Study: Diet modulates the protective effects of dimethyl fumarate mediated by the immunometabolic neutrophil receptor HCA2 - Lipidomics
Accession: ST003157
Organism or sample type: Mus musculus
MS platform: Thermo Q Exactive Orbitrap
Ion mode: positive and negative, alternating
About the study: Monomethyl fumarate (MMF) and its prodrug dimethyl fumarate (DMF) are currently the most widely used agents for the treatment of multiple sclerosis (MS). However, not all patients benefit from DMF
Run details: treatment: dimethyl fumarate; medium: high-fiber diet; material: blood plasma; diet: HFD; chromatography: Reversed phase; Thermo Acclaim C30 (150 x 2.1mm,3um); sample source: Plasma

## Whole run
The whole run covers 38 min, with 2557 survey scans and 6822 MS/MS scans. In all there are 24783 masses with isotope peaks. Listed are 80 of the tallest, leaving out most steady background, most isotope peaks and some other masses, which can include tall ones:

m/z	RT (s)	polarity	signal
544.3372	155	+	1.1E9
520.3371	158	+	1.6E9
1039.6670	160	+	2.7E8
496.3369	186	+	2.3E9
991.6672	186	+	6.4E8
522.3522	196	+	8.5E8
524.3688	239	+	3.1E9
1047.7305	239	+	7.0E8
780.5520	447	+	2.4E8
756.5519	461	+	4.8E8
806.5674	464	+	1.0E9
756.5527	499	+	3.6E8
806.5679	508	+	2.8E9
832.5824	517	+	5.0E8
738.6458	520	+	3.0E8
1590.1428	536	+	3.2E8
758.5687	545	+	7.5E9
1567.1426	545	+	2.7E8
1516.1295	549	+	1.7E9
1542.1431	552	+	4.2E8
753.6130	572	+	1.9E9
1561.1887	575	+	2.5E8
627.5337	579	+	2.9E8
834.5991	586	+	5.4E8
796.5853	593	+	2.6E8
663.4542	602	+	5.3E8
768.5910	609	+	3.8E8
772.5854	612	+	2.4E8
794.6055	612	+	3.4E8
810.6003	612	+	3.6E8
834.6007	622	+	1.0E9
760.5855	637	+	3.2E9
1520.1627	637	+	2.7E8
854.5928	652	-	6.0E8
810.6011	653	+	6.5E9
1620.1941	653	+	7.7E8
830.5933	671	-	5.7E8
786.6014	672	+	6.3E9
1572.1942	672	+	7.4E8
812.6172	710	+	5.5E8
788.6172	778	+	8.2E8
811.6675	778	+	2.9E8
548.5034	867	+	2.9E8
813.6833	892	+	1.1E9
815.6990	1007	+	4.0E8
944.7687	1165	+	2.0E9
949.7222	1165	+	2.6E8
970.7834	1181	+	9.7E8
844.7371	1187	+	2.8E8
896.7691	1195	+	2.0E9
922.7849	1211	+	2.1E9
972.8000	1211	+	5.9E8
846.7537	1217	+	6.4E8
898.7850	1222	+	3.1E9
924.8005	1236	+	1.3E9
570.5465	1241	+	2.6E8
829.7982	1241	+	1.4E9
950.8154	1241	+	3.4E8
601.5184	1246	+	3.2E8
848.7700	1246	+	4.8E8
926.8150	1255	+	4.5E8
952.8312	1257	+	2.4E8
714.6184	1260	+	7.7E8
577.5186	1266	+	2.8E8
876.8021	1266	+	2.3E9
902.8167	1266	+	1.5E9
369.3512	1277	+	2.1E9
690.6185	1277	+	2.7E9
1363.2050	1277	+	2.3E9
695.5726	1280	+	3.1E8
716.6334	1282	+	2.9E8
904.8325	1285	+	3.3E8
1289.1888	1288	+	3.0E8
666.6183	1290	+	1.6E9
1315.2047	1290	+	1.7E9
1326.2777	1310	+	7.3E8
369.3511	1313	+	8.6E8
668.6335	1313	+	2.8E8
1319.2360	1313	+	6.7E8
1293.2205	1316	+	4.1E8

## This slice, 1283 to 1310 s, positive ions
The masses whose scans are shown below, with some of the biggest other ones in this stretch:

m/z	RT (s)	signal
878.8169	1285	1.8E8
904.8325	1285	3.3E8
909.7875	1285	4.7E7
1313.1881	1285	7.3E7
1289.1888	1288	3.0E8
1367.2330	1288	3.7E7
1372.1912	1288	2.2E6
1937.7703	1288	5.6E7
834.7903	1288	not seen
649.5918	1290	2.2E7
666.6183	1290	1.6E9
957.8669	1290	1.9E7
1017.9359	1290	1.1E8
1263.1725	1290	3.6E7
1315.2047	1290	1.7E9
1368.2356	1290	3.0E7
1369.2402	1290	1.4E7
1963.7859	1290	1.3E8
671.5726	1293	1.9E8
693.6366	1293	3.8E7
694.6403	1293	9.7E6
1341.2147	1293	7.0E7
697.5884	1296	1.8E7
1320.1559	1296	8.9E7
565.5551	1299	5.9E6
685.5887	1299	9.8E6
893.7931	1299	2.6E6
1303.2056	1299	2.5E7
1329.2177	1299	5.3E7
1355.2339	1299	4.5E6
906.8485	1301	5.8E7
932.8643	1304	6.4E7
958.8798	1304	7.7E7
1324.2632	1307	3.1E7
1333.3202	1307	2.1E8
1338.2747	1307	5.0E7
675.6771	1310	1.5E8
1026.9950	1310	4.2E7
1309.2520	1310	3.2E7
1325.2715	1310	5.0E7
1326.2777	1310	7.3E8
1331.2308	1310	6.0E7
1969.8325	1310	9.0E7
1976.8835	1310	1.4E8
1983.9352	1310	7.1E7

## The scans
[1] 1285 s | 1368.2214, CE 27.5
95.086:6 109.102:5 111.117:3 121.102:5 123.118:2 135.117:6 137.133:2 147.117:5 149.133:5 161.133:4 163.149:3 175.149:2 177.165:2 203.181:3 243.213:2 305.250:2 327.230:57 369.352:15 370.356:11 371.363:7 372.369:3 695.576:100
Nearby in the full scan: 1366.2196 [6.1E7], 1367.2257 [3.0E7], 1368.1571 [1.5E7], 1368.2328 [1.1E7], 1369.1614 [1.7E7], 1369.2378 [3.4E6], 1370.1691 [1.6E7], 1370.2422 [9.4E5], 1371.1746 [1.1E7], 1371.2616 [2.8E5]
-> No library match. No confident formula. Fragments with one fitting formula: 147.117 C11H15+, 135.117 C10H15+, 109.102 C8H13+, 95.086 C7H11+. The spectrum may be mixed.

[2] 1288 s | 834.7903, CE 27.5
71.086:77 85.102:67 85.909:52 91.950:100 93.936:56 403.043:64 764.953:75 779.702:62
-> Tentative composition C53H104NO5+. A better scan would help confirm this. Some main peaks are unassigned, so the spectrum may be mixed.

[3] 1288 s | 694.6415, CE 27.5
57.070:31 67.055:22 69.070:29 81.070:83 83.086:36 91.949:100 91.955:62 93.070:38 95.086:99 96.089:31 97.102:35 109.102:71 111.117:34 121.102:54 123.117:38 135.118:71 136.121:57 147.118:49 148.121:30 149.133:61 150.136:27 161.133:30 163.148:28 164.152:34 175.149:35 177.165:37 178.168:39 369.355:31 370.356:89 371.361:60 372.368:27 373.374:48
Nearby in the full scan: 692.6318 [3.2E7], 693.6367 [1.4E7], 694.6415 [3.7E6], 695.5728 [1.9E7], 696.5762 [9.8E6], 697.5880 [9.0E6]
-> Tentative composition C47H82NO2+. The selected precursor is its M+2 isotope peak. Confidence 0.61.

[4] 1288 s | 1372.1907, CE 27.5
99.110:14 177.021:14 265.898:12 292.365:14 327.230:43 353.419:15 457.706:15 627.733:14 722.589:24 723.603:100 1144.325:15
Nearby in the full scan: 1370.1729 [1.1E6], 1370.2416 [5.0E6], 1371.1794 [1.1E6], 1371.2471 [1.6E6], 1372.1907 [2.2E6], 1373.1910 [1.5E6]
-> Tentative composition C94H156NaO4+. Another ion of the same compound would help confirm this. Some main peaks are unassigned, so the spectrum may be mixed.

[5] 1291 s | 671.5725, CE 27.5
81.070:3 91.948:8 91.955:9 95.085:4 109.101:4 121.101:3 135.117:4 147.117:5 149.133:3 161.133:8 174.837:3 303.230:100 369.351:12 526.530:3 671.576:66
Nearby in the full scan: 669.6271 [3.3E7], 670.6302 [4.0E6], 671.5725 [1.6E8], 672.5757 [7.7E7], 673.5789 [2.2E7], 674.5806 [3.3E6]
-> Composition C45H76NaO2+; not identified further. Confidence 1.00. Likely class: Steroids and steroid derivatives.
Fragment ions:
671.576 precursor
303.230 C18H32NaO2+
161.133 C12H17+
147.117 C11H15+
95.085 C7H11+

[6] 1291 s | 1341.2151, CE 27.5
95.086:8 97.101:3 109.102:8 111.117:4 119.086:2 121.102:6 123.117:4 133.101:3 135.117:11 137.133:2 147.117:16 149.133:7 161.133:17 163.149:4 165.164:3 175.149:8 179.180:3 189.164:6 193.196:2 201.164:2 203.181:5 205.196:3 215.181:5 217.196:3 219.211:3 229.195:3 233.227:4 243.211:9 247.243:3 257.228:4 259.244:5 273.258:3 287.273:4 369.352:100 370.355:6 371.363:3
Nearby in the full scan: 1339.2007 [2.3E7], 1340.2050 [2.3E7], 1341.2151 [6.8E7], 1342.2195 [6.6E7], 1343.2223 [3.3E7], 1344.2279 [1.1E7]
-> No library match. No confident formula. Fragments with one fitting formula: 161.133 C12H17+, 149.133 C11H17+, 147.117 C11H15+, 135.117 C10H15+, 121.102 C9H13+, 109.102 C8H13+, 95.086 C7H11+.

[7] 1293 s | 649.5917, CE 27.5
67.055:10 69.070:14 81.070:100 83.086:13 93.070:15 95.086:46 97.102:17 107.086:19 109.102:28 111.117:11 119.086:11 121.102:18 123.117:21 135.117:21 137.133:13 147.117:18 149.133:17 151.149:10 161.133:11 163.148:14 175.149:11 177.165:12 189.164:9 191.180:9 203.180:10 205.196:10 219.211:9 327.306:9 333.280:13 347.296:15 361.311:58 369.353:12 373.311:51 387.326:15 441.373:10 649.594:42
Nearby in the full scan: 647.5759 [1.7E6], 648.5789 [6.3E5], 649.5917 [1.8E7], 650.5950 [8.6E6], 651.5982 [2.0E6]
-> Appears at about the same time as scan 5, and the two masses fit one molecule, C45H76O2, as [M+Na]+ there and [M+H]+ here. A weak lead: CE 18:2, C45H76O2, [M+H]+. Confidence 0.53.
Fragment ions:
649.594 precursor
441.373 C30H49O2+
387.326 C26H43O2+
373.311 C25H41O2+
369.353 C27H45+
361.311 C24H41O2+
347.296 C23H39O2+
333.280 C22H37O2+
327.306 C24H39+
219.211 C16H27+
205.196 C15H25+
203.180 C15H23+
191.180 C14H23+
189.164 C14H21+
177.165 C13H21+
175.149 C13H19+
163.148 C12H19+
161.133 C12H17+
151.149 C11H19+
149.133 C11H17+
147.117 C11H15+
137.133 C10H17+
135.117 C10H15+
123.117 C9H15+
121.102 C9H13+
119.086 C9H11+
111.117 C8H15+
109.102 C8H13+
107.086 C8H11+
97.102 C7H13+
95.086 C7H11+
93.070 C7H9+
83.086 C6H11+
81.070 C6H9+
69.070 C5H9+
67.055 C5H7+

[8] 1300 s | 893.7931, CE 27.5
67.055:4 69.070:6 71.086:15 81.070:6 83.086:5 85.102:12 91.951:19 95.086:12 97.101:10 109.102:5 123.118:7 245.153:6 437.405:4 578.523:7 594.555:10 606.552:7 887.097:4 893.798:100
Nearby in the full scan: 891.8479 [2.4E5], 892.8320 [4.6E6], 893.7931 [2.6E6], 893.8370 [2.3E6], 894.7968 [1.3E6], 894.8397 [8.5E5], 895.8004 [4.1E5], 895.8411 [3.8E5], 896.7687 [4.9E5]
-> Tentative composition C57H106NaO5+. Confidence 0.50.
Fragment ions:
893.798 precursor
123.118 C9H15+
109.102 C8H13+
97.101 C7H13+
95.086 C7H11+
85.102 C6H13+
83.086 C6H11+
81.070 C6H9+
71.086 C5H11+
69.070 C5H9+
67.055 C5H7+

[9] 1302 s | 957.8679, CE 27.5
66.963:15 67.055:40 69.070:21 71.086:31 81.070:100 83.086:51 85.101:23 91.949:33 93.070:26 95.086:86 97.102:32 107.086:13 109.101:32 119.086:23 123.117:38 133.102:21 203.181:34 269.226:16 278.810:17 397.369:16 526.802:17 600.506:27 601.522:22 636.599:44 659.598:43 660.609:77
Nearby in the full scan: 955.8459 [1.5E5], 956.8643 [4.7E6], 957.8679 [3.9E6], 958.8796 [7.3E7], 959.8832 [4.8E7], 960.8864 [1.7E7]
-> Composition C61H114NO6+; not identified further. The selected precursor is its M+1 isotope peak. Confidence 0.96.

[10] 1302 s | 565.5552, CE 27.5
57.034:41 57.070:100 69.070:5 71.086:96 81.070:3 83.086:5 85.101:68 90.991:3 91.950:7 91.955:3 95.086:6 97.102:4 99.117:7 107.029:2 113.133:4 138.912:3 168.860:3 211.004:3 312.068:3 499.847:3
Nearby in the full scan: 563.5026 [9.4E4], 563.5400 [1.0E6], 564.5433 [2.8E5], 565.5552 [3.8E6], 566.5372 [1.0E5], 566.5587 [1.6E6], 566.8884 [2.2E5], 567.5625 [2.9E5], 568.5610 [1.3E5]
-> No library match. Formula candidates: C37H73O3+, score 0.75. Top candidate: [M+H]+ of C37H72O3. Under C37H73O3+: fragments: 99.117 C7H15+, 95.086 C7H11+, 85.101 C6H13+, 83.086 C6H11+, 71.086 C5H11+, 69.070 C5H9+, 57.070 C4H9+, 57.034 C3H5O+.

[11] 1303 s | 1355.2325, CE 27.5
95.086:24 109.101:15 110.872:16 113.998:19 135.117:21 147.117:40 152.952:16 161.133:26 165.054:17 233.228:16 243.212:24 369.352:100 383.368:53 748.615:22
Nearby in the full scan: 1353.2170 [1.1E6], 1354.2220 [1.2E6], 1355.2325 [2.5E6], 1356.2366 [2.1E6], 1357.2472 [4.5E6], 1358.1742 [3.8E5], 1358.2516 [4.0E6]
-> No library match. No confident formula. Fragments with one fitting formula: 161.133 C12H17+, 147.117 C11H15+, 135.117 C10H15+, 109.101 C8H13+, 95.086 C7H11+.

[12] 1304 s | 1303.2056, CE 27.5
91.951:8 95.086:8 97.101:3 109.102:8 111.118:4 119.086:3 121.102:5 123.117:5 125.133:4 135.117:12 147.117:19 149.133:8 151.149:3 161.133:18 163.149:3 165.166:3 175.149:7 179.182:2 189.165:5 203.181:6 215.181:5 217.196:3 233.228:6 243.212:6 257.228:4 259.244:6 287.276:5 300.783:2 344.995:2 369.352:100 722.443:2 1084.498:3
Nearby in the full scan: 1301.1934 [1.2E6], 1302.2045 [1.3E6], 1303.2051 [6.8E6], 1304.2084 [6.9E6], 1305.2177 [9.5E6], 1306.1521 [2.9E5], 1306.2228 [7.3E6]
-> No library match. No confident formula. Fragments with one fitting formula: 161.133 C12H17+, 149.133 C11H17+, 147.117 C11H15+, 135.117 C10H15+, 121.102 C9H13+, 109.102 C8H13+, 95.086 C7H11+.

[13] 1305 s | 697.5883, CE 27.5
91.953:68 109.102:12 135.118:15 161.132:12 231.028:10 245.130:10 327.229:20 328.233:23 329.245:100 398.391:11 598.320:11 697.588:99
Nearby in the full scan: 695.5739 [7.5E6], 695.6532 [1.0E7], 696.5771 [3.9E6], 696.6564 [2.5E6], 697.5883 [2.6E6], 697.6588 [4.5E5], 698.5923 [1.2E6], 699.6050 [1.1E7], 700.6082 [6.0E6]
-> A weak lead: CE 20:3, C47H78O2, [M+Na]+. Confidence 0.52.
Fragment ions:
697.588 precursor
329.245 C20H34NaO2+
327.229 C20H32NaO2+
161.132 C12H17+
135.118 C10H15+
109.102 C8H13+

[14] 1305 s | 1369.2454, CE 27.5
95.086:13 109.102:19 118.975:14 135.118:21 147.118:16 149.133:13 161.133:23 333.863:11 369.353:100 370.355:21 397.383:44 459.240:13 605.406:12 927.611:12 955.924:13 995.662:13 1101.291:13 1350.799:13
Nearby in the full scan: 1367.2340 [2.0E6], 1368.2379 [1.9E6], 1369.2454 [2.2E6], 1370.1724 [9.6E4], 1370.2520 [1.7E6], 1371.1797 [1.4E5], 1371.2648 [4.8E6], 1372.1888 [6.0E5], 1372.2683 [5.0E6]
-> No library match. No confident formula. Fragments with one fitting formula: 161.133 C12H17+, 149.133 C11H17+, 147.118 C11H15+, 135.118 C10H15+, 109.102 C8H13+, 95.086 C7H11+.

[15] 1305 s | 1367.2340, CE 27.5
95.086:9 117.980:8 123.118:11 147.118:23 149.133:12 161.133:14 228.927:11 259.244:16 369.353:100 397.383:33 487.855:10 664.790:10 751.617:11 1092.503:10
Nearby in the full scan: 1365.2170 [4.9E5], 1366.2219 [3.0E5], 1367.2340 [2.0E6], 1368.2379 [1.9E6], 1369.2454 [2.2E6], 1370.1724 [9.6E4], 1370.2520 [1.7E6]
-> Likely the lipid CE 20:3 (C47H78O2, [2M+NH4]+). Another ion of the same compound would help confirm this. Confidence 0.81.
Fragment ions:
397.383 C29H49+
369.353 C27H45+
259.244 C19H31+
161.133 C12H17+
149.133 C11H17+
147.118 C11H15+
123.118 C9H15+
95.086 C7H11+

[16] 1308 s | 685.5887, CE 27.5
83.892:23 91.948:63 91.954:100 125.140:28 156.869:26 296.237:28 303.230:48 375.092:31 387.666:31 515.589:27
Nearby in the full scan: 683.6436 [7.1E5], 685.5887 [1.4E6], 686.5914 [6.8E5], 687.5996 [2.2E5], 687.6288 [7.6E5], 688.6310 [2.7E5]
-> Reads as inorganic or metal-containing ion. Confidence 0.65.

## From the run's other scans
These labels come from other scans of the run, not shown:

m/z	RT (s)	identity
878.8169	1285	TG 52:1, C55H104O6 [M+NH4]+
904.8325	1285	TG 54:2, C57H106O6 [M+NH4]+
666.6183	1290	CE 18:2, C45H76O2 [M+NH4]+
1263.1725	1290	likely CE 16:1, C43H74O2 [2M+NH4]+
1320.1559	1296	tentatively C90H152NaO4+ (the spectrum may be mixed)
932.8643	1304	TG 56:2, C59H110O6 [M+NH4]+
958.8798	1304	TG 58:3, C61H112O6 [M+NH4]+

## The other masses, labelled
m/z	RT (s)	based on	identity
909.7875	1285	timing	probably [M+Na]+ of the molecule that gives 904.8325 (TG 54:2)
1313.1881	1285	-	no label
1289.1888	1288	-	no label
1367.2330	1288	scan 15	likely CE 20:3, C47H78O2 [2M+NH4]+
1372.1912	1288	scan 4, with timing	probably [2M+Na]+ of the molecule that gives 1367.2330 (likely CE 20:3)
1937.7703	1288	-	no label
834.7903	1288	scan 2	tentatively C53H104NO5+ (the spectrum may be mixed) (not in the survey scan, so doubtful)
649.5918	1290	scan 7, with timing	probably [M+H]+ of the molecule that gives 666.6183 (CE 18:2)
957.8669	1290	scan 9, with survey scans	probably an isotope peak of 956.8635
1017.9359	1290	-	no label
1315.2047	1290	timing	probably [2M+NH4]+ of the molecule that gives 666.6183 (CE 18:2)
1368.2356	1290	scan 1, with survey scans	probably an isotope peak of 1367.2330
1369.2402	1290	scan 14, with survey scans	probably an isotope peak of 1367.2330
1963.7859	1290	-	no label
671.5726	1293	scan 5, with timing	probably [M+Na]+ of the molecule that gives 666.6183 (CE 18:2)
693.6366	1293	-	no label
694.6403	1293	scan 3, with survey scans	probably an isotope peak of 693.6366
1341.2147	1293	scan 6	no label
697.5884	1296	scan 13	tentatively CE 20:3, C47H78O2 [M+Na]+
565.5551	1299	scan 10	no label
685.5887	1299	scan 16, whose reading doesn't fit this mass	no label
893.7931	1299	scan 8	tentatively C57H106NaO5+
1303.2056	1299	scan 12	no label
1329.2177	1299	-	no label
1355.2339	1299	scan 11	no label
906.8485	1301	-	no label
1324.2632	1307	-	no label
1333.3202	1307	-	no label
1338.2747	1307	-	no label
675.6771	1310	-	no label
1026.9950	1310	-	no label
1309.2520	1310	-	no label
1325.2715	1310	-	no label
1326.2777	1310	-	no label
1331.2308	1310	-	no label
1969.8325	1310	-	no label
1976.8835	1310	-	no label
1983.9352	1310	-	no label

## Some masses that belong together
- At 1285 s, 2 masses probably come from one molecule, TG 54:2 (C57H106O6): 904.8325 [M+NH4]+ and 909.7875 [M+Na]+.
- At 1288 s, 2 masses probably come from one molecule, likely CE 20:3 (C47H78O2): 1367.2330 [2M+NH4]+ and 1372.1912 [2M+Na]+.
- At 1290 s, 4 masses probably come from one molecule, CE 18:2 (C45H76O2): 666.6183 [M+NH4]+, 649.5918 [M+H]+, 671.5726 [M+Na]+ and 1315.2047 [2M+NH4]+.